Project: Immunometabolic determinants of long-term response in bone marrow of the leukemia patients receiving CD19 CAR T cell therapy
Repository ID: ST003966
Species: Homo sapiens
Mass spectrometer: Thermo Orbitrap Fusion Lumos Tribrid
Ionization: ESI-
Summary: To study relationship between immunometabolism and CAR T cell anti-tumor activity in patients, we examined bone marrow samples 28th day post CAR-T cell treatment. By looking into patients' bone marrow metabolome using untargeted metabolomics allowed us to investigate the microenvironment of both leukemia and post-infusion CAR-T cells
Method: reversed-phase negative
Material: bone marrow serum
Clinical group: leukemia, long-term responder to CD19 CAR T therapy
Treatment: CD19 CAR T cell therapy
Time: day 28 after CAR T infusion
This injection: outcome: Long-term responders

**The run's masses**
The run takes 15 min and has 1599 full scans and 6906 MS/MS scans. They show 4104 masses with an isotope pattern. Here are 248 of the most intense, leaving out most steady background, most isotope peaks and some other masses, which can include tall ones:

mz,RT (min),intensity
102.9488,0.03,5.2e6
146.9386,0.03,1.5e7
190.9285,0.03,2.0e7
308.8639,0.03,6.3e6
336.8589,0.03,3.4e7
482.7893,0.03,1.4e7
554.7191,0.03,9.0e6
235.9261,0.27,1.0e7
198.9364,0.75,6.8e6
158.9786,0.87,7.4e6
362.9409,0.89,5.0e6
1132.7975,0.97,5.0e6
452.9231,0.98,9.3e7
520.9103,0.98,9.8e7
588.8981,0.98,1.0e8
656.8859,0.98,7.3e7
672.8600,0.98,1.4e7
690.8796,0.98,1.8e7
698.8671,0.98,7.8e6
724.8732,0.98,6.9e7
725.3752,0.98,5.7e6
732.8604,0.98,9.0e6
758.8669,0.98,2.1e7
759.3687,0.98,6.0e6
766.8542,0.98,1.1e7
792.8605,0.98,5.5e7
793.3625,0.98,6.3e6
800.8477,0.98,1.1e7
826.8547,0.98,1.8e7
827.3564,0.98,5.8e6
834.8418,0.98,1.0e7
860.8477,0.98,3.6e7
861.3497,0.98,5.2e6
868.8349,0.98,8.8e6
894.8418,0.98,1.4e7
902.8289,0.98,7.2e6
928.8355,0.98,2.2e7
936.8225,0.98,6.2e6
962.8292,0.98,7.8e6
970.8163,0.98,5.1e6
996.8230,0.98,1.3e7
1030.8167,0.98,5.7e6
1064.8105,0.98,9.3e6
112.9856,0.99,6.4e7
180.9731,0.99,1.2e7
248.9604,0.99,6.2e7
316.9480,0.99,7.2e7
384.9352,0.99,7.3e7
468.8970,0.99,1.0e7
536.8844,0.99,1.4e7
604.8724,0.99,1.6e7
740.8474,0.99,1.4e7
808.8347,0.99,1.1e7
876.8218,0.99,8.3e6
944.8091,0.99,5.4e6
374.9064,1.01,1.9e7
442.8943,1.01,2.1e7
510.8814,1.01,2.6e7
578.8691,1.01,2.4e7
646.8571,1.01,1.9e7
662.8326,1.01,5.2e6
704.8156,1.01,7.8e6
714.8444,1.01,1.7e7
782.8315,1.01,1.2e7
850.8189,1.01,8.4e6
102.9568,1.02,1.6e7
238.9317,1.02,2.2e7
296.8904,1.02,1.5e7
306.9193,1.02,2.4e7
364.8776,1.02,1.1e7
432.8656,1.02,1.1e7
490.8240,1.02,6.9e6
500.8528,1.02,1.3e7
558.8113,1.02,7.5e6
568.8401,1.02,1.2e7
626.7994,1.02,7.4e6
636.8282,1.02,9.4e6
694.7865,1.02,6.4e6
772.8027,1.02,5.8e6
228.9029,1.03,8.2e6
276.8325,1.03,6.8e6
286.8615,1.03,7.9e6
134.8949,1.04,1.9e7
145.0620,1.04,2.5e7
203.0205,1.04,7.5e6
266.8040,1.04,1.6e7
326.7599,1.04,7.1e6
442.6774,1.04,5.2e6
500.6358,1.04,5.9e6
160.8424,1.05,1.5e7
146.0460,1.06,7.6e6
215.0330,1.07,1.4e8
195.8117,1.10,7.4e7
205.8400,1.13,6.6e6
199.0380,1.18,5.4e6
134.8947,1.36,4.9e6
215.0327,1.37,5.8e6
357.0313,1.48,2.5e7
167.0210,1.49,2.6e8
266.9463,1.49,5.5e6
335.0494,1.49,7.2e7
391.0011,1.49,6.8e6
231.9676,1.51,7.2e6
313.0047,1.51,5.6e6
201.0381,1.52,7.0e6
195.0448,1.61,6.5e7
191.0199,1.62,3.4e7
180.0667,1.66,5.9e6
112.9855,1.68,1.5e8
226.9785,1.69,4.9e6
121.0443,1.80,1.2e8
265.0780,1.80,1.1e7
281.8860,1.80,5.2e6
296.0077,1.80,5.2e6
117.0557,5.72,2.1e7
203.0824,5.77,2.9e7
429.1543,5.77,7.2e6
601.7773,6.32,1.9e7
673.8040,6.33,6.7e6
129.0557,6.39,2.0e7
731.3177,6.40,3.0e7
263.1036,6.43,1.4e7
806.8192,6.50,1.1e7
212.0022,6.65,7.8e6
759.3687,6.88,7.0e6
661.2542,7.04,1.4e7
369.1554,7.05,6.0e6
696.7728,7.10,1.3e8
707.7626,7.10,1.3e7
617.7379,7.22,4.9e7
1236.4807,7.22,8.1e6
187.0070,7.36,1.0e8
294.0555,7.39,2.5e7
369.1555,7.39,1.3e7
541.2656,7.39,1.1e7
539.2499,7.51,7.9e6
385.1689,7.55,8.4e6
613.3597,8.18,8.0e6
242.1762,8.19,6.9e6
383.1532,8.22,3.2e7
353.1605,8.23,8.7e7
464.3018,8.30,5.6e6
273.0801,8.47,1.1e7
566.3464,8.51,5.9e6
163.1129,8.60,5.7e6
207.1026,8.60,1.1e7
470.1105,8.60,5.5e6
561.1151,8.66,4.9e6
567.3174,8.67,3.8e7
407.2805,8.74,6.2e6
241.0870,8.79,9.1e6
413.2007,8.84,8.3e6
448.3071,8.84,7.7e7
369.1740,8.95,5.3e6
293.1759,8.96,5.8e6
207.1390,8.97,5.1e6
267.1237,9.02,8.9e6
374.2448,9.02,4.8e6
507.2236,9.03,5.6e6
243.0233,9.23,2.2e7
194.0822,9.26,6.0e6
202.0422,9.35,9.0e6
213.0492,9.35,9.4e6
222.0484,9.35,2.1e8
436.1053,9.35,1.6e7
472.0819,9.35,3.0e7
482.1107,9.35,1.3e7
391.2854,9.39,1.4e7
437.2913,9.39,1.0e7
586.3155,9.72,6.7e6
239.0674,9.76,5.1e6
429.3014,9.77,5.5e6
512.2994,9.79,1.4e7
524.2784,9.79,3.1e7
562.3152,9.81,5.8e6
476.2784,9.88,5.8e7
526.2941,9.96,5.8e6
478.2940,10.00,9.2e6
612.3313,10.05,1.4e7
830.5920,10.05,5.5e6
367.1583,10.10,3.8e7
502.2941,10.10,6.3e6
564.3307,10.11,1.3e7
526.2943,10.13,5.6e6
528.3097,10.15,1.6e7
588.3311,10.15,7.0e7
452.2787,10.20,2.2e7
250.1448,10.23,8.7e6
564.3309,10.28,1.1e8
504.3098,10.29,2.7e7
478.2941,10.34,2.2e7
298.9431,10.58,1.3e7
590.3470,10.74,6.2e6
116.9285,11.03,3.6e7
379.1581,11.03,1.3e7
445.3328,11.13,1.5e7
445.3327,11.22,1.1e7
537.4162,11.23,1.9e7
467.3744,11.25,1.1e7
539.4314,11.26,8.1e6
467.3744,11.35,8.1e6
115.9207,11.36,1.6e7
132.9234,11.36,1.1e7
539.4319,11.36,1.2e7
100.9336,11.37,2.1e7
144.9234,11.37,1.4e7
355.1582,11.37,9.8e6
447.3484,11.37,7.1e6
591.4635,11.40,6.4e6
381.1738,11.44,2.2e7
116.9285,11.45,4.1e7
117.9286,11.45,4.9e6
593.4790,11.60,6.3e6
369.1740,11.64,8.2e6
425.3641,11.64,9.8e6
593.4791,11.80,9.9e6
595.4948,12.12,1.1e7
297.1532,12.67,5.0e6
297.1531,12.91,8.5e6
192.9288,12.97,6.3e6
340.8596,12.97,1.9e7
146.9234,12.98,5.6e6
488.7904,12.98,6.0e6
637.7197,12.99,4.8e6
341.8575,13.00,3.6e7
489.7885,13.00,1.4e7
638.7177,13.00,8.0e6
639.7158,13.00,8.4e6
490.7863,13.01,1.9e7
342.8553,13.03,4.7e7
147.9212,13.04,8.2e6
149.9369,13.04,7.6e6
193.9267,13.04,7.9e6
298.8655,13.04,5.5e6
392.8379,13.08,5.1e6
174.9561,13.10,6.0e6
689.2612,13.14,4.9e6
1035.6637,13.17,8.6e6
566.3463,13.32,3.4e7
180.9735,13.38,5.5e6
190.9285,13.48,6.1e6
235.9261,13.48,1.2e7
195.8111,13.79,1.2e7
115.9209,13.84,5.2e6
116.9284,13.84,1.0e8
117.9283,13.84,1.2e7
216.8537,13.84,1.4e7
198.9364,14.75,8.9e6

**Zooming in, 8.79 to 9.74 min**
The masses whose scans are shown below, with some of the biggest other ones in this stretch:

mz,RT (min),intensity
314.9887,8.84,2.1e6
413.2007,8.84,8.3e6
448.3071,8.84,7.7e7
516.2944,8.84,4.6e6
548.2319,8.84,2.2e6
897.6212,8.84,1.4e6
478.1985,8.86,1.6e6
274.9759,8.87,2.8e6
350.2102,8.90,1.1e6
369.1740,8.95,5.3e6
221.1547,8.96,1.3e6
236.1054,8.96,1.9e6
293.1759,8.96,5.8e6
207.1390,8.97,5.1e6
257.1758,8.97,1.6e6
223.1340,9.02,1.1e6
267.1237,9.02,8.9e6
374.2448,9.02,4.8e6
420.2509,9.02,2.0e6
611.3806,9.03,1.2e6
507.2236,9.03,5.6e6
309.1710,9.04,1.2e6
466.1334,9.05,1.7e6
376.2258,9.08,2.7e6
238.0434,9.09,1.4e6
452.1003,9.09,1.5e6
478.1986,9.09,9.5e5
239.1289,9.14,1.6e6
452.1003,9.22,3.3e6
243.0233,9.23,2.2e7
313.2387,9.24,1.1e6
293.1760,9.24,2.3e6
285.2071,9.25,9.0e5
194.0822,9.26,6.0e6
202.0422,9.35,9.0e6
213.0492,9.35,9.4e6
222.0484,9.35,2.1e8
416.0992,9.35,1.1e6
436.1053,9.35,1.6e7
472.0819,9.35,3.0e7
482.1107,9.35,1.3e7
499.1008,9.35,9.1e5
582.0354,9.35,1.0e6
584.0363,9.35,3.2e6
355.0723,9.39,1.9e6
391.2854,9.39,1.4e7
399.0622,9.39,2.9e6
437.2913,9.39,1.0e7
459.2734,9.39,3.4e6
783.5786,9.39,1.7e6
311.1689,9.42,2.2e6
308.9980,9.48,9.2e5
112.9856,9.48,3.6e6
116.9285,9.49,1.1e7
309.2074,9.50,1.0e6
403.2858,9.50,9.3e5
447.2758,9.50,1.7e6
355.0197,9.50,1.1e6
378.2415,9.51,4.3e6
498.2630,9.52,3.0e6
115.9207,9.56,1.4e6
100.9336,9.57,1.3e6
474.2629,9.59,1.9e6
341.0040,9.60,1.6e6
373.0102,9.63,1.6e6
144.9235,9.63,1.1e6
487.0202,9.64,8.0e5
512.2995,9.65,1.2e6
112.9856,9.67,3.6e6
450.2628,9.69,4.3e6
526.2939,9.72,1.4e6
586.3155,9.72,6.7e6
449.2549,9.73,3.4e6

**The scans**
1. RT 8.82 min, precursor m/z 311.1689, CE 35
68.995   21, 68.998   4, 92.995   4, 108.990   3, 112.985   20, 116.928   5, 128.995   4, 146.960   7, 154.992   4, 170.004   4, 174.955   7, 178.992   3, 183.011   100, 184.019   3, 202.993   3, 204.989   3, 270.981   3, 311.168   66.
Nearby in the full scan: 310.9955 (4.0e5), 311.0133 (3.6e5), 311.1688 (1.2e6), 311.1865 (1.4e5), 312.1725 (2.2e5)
Likely formula C17H28O3S ([M-H]-, ion C17H27O3S-). A better scan would help confirm this.
Structure candidates for C17H28O3S [M-H]-, most likely first:
4-undecylbenzenesulfonic acid, CCCCCCCCCCCc1ccc(S(=O)(=O)O)cc1, p=13%
none of these, p=87%
Assigned peaks:
183.011: C8H7O3S-
311.168: C17H27O3S- precursor

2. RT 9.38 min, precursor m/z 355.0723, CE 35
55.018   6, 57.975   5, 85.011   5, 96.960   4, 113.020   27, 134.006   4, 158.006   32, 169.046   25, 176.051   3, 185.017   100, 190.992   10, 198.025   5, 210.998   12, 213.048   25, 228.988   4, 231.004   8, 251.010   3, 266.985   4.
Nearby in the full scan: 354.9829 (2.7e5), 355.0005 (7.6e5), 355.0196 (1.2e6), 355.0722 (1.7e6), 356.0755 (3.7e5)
Composition C19H13F2N2OS-; not identified further.
Assigned peaks:
55.018: C3H3O-
57.975: CNS-
85.011: C4H5S-
113.020: C6H3F2-
134.006: C7H4NS-
169.046: C9H7F2O-
213.048: C12H9N2S-

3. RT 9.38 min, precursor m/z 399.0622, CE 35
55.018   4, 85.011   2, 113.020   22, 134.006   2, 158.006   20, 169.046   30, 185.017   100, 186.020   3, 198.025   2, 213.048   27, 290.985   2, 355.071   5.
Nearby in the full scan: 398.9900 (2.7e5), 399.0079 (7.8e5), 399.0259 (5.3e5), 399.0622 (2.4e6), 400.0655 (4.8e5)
Likely formula C20H14F2N2O3S ([M-H]-, ion C20H13F2N2O3S-). Class: Benzene and substituted derivatives.
Assigned peaks:
55.018: C3H3O-
113.020: C6H3F2-
169.046: C9H7F2O-
355.071: C19H13F2N2OS- loss of CO2

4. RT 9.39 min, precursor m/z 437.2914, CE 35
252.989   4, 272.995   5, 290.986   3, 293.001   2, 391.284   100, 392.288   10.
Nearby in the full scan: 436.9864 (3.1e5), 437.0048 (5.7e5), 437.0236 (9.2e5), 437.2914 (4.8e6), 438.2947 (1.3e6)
Composition C25H41O6-; not identified further. Another ion of the same compound would help confirm this.
Assigned peaks:
391.284: C24H39O4- loss of CH2O2

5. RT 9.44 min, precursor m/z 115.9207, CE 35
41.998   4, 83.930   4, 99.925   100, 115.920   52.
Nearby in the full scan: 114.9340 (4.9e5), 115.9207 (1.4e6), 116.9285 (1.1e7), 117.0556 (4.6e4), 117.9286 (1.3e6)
Reads as inorganic or metal-containing ion. A better scan would help confirm this.

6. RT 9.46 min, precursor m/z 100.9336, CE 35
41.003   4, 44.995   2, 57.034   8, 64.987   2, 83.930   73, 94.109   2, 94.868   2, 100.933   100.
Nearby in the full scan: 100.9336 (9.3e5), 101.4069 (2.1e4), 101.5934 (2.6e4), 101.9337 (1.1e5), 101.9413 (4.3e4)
No formula scored well. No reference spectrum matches.

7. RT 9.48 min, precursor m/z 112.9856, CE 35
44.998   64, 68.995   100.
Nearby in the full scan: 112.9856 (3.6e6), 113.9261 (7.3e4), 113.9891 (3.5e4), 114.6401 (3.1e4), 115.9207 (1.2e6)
Likely Trifluoroacetic acid, O=C(O)C(F)(F)F (C2HF3O2, [M-H]-).
Structure candidates for C2HF3O2 [M-H]-, most likely first:
Trifluoroacetic acid, O=C(O)C(F)(F)F, p=81%
none of these, p=19%
Assigned peaks:
68.995: CF3- loss of CO2

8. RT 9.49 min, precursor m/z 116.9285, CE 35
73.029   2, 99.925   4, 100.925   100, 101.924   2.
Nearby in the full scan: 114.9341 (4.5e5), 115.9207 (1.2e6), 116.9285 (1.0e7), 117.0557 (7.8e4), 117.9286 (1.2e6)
Reads as inorganic or metal-containing ion.

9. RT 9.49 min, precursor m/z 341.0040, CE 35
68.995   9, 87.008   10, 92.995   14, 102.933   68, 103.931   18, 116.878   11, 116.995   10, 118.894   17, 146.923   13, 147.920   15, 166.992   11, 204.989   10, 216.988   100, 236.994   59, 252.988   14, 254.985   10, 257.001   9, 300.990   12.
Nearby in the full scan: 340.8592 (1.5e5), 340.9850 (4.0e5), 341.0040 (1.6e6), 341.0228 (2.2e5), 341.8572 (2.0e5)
Likely nickel adduct ion: NiC10H11N4O6-.

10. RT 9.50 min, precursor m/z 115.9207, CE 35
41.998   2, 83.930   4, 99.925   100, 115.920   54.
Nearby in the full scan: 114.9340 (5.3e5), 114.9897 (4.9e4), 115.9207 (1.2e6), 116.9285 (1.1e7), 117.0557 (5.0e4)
Reads as inorganic or metal-containing ion. A better scan would help confirm this.

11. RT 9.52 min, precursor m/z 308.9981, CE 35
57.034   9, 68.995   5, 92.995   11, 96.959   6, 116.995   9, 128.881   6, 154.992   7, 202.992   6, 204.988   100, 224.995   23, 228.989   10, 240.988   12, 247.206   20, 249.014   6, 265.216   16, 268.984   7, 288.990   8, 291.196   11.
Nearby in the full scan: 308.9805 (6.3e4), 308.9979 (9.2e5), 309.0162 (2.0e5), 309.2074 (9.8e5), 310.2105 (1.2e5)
No formula scored well. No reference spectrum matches. The spectrum may be mixed.

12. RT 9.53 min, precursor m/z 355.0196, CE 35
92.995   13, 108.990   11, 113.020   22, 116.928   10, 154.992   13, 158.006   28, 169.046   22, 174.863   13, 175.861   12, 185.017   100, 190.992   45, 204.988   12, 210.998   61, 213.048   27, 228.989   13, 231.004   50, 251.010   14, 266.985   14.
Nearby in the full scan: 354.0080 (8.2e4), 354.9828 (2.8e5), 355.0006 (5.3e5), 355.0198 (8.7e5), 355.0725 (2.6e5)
No formula scored well. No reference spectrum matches. The spectrum may be mixed.

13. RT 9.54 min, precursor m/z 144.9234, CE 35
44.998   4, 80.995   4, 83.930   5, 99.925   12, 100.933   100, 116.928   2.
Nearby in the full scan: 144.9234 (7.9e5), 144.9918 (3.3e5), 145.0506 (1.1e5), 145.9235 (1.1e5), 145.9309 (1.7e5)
Reads as inorganic or metal-containing ion.

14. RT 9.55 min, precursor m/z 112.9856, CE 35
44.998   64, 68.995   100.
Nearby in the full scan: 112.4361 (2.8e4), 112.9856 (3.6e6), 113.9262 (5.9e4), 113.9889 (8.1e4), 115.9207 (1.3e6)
Likely Trifluoroacetic acid, O=C(O)C(F)(F)F (C2HF3O2, [M-H]-).
Structure candidates for C2HF3O2 [M-H]-, most likely first:
Trifluoroacetic acid, O=C(O)C(F)(F)F, p=81%
none of these, p=19%
Assigned peaks:
68.995: CF3- loss of CO2

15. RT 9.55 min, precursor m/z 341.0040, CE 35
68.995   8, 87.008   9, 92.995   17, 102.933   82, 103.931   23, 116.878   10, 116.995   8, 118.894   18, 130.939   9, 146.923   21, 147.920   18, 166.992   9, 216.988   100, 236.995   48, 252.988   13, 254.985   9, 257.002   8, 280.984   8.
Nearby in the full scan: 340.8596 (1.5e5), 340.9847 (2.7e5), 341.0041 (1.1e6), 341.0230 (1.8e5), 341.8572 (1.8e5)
Likely nickel adduct ion: NiC10H11N4O6-.

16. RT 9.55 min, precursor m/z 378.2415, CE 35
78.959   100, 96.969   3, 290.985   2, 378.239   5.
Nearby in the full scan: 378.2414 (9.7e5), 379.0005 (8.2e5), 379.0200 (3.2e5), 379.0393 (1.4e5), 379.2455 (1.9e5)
Likely the lipid SPBP 18:1;O2 (C18H38NO5P, [M-H]-).
Assigned peaks:
78.959: O3P-
378.239: C18H37NO5P- precursor

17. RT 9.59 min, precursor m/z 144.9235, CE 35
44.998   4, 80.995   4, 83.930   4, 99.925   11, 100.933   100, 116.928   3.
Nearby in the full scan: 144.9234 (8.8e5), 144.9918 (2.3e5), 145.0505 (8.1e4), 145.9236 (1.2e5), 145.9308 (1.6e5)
Reads as inorganic or metal-containing ion.

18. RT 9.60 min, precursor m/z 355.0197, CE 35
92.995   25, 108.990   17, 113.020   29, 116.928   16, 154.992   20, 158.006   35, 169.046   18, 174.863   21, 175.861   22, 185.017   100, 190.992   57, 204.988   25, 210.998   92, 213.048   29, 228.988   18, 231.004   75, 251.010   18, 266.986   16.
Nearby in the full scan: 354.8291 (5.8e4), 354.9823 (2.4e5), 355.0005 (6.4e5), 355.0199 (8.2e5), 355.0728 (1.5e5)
No formula scored well. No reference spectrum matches. The spectrum may be mixed.

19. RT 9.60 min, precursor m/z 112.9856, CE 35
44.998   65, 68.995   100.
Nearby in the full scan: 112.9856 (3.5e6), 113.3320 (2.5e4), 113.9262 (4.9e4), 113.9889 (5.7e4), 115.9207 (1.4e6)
Likely Trifluoroacetic acid, O=C(O)C(F)(F)F (C2HF3O2, [M-H]-).
Structure candidates for C2HF3O2 [M-H]-, most likely first:
Trifluoroacetic acid, O=C(O)C(F)(F)F, p=81%
none of these, p=19%
Assigned peaks:
68.995: CF3- loss of CO2

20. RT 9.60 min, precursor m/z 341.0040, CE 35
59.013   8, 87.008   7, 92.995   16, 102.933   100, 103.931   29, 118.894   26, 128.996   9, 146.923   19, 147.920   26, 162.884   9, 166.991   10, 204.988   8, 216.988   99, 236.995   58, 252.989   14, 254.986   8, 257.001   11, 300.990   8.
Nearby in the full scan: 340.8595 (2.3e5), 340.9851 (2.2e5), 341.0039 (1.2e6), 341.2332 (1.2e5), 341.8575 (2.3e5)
Likely nickel adduct ion: NiC10H11N4O6-.

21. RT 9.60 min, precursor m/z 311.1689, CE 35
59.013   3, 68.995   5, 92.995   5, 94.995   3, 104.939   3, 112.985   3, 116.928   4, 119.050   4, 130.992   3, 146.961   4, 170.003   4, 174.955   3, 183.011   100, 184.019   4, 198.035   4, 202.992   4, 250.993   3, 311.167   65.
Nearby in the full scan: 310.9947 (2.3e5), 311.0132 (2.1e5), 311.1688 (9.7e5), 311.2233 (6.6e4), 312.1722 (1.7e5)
Likely formula C17H28O3S ([M-H]-, ion C17H27O3S-). A better scan would help confirm this.
Structure candidates for C17H28O3S [M-H]-, most likely first:
4-undecylbenzenesulfonic acid, CCCCCCCCCCCc1ccc(S(=O)(=O)O)cc1, p=17%
4-undecan-3-ylbenzenesulfonic acid, CCCCCCCCC(CC)c1ccc(S(=O)(=O)O)cc1, p=3%
none of these, p=80%
Assigned peaks:
183.011: C8H7O3S-
311.167: C17H27O3S- precursor

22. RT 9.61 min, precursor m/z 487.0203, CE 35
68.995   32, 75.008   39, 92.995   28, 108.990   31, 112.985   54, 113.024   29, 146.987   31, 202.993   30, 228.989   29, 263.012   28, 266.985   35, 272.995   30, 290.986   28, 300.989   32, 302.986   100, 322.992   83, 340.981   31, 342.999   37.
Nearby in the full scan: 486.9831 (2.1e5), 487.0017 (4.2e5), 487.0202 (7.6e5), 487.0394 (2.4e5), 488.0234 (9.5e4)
No formula scored well. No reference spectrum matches. The spectrum may be mixed.

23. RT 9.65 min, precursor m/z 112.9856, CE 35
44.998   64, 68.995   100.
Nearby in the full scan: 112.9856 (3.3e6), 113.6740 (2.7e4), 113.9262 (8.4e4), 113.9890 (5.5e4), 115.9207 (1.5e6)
Likely Trifluoroacetic acid, O=C(O)C(F)(F)F (C2HF3O2, [M-H]-). Class: Carboxylic acids and derivatives.
Structure candidates for C2HF3O2 [M-H]-, most likely first:
Trifluoroacetic acid, O=C(O)C(F)(F)F, p=81%
none of these, p=19%
Assigned peaks:
68.995: CF3- loss of CO2

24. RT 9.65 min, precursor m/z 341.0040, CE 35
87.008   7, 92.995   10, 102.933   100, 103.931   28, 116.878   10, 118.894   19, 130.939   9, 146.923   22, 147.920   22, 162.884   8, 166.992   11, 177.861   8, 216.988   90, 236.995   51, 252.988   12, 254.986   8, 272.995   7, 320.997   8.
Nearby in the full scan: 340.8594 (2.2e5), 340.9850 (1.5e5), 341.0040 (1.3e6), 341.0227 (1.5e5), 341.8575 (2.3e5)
Likely nickel adduct ion: NiC10H11N4O6-.

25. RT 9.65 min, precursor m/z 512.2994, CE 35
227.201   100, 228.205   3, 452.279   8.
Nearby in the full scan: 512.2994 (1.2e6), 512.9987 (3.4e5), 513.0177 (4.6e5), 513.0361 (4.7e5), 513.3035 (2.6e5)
Tentatively the lipid LPC 14:0 (C22H46NO7P, [M+HCOO]-). The spectrum may be mixed.
Assigned peaks:
227.201: C14H27O2-

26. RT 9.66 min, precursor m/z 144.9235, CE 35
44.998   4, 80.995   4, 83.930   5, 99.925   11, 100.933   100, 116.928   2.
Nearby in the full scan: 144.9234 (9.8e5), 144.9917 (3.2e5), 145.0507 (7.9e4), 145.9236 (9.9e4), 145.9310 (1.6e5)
Reads as inorganic or metal-containing ion.

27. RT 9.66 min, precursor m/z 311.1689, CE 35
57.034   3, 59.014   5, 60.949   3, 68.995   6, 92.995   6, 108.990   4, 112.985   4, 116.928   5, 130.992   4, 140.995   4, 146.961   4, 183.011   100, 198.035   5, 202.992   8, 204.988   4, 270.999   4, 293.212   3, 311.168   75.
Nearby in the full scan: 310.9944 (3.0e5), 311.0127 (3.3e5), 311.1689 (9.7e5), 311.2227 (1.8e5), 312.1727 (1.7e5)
Likely formula C17H28O3S ([M-H]-, ion C17H27O3S-). A better scan would help confirm this.
Structure candidates for C17H28O3S [M-H]-, most likely first:
4-undecylbenzenesulfonic acid, CCCCCCCCCCCc1ccc(S(=O)(=O)O)cc1, p=19%
4-undecan-3-ylbenzenesulfonic acid, CCCCCCCCC(CC)c1ccc(S(=O)(=O)O)cc1, p=3%
none of these, p=78%
Assigned peaks:
59.014: C2H3O2-
183.011: C8H7O3S-
311.168: C17H27O3S- precursor

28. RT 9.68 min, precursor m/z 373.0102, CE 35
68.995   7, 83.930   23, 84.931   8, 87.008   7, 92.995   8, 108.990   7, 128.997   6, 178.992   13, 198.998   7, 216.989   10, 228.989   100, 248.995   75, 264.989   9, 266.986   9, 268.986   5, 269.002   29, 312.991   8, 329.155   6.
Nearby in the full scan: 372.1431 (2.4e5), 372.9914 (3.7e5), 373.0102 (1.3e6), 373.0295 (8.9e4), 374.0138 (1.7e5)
Tentative formulas, best first: C16H9ClF3O5- 0.19. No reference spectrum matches.

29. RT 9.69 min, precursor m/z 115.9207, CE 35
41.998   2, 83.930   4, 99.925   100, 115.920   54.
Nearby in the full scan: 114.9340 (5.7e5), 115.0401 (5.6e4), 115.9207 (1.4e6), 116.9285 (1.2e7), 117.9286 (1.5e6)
Reads as inorganic or metal-containing ion. A better scan would help confirm this.

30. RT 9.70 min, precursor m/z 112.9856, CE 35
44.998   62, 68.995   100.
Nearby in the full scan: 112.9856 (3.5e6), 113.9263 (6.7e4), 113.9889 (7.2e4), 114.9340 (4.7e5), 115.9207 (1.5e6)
Likely Trifluoroacetic acid, O=C(O)C(F)(F)F (C2HF3O2, [M-H]-).
Structure candidates for C2HF3O2 [M-H]-, most likely first:
Trifluoroacetic acid, O=C(O)C(F)(F)F, p=81%
none of these, p=19%
Assigned peaks:
68.995: CF3- loss of CO2

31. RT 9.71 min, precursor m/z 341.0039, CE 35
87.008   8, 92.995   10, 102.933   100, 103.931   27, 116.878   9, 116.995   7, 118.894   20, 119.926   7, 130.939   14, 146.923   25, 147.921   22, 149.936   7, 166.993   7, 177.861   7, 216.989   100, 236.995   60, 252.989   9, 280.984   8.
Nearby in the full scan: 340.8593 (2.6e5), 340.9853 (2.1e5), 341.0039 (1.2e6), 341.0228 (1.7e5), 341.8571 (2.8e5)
Likely nickel adduct ion: NiC10H11N4O6-.

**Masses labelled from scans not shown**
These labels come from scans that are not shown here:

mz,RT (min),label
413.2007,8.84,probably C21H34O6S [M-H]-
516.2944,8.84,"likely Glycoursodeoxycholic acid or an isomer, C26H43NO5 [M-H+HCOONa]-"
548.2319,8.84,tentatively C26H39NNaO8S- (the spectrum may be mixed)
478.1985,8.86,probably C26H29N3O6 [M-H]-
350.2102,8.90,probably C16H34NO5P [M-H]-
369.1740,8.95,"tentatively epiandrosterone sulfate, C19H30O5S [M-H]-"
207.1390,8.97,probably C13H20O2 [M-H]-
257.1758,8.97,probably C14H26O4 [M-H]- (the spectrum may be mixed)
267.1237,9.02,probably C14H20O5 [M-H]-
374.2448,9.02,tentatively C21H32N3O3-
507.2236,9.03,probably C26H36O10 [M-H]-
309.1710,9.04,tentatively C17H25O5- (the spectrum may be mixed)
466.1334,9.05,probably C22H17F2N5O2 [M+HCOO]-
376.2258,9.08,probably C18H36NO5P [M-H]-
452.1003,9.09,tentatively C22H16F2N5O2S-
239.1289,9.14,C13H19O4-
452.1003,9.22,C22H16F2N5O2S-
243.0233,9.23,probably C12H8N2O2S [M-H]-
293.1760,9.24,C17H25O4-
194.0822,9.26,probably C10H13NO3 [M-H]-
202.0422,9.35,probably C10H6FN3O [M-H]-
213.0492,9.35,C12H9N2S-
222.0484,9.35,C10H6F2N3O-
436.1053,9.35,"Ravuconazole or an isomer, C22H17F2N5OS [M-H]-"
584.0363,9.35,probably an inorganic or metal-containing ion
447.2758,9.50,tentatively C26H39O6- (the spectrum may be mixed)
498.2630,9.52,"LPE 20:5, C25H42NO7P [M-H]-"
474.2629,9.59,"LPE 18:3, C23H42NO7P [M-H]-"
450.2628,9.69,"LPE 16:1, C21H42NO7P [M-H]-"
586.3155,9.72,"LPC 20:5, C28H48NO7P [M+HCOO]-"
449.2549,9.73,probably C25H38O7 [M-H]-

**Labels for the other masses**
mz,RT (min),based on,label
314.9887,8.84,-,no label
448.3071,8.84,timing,probably [M-H]- of the molecule that gives 516.2944 (likely Glycoursodeoxycholic acid or an isomer)
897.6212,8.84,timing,probably [2M-H]- of the molecule that gives 516.2944 (likely Glycoursodeoxycholic acid or an isomer)
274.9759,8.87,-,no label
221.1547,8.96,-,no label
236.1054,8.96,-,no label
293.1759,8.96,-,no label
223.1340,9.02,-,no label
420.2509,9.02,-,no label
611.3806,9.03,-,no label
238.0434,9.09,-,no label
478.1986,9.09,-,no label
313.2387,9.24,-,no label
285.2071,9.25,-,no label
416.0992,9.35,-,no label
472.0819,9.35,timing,probably [M+Cl]- of the molecule that gives 436.1053 (Ravuconazole or an isomer)
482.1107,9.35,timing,probably [M+HCOO]- of the molecule that gives 436.1053 (Ravuconazole or an isomer)
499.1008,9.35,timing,probably [M+NO3]- of the molecule that gives 436.1053 (Ravuconazole or an isomer)
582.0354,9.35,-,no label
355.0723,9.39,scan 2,C19H13F2N2OS-
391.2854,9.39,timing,probably [M-H]- of the molecule that gives 437.2913 (C24H40O4)
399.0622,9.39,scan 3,probably C20H14F2N2O3S [M-H]-
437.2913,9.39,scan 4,"probably C25H41O6-, which with 391.2854, 459.2734 and 783.5786 fits [M+HCOO]- of C24H40O4"
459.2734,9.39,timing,probably [M-H+HCOONa]- of the molecule that gives 437.2913 (C24H40O4)
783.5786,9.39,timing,probably [2M-H]- of the molecule that gives 437.2913 (C24H40O4)
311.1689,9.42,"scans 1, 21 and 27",probably C17H28O3S [M-H]-
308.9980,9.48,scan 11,no label
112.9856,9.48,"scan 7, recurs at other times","likely Trifluoroacetic acid, C2HF3O2 [M-H]-, usually a lab contaminant (perhaps background, or a peak's tail)"
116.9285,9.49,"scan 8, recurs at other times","probably an inorganic or metal-containing ion (perhaps background, or a peak's tail)"
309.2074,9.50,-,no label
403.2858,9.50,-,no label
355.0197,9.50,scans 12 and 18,no label
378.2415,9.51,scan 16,"likely SPBP 18:1;O2, C18H38NO5P [M-H]-"
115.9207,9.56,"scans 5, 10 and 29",probably an inorganic or metal-containing ion
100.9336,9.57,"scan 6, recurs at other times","no label (perhaps background, or a peak's tail)"
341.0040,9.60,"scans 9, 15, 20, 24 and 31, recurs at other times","probably a nickel adduct ion (perhaps background, or a peak's tail)"
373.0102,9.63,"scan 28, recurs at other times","no label (perhaps background, or a peak's tail)"
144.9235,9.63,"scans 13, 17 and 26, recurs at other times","probably an inorganic or metal-containing ion (perhaps background, or a peak's tail)"
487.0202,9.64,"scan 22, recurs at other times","no label (perhaps background, or a peak's tail)"
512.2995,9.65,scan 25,"tentatively LPC 14:0, C22H46NO7P [M+HCOO]- (the spectrum may be mixed)"
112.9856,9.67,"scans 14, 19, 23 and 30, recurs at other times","likely Trifluoroacetic acid, C2HF3O2 [M-H]-, usually a lab contaminant (perhaps background, or a peak's tail)"
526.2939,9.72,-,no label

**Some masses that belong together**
- At 8.84 min, 3 masses probably come from one molecule, likely Glycoursodeoxycholic acid or an isomer (C26H43NO5): 516.2944 [M-H+HCOONa]-, 448.3071 [M-H]- and 897.6212 [2M-H]-.
- At 9.35 min, 4 masses probably come from one molecule, Ravuconazole or an isomer (C22H17F2N5OS): 436.1053 [M-H]-, 482.1107 [M+HCOO]-, 472.0819 [M+Cl]- and 499.1008 [M+NO3]-.
- At 9.39 min, 4 masses probably come from one molecule, C24H40O4: 437.2913 [M+HCOO]-, 391.2854 [M-H]-, 459.2734 [M-H+HCOONa]- and 783.5786 [2M-H]-.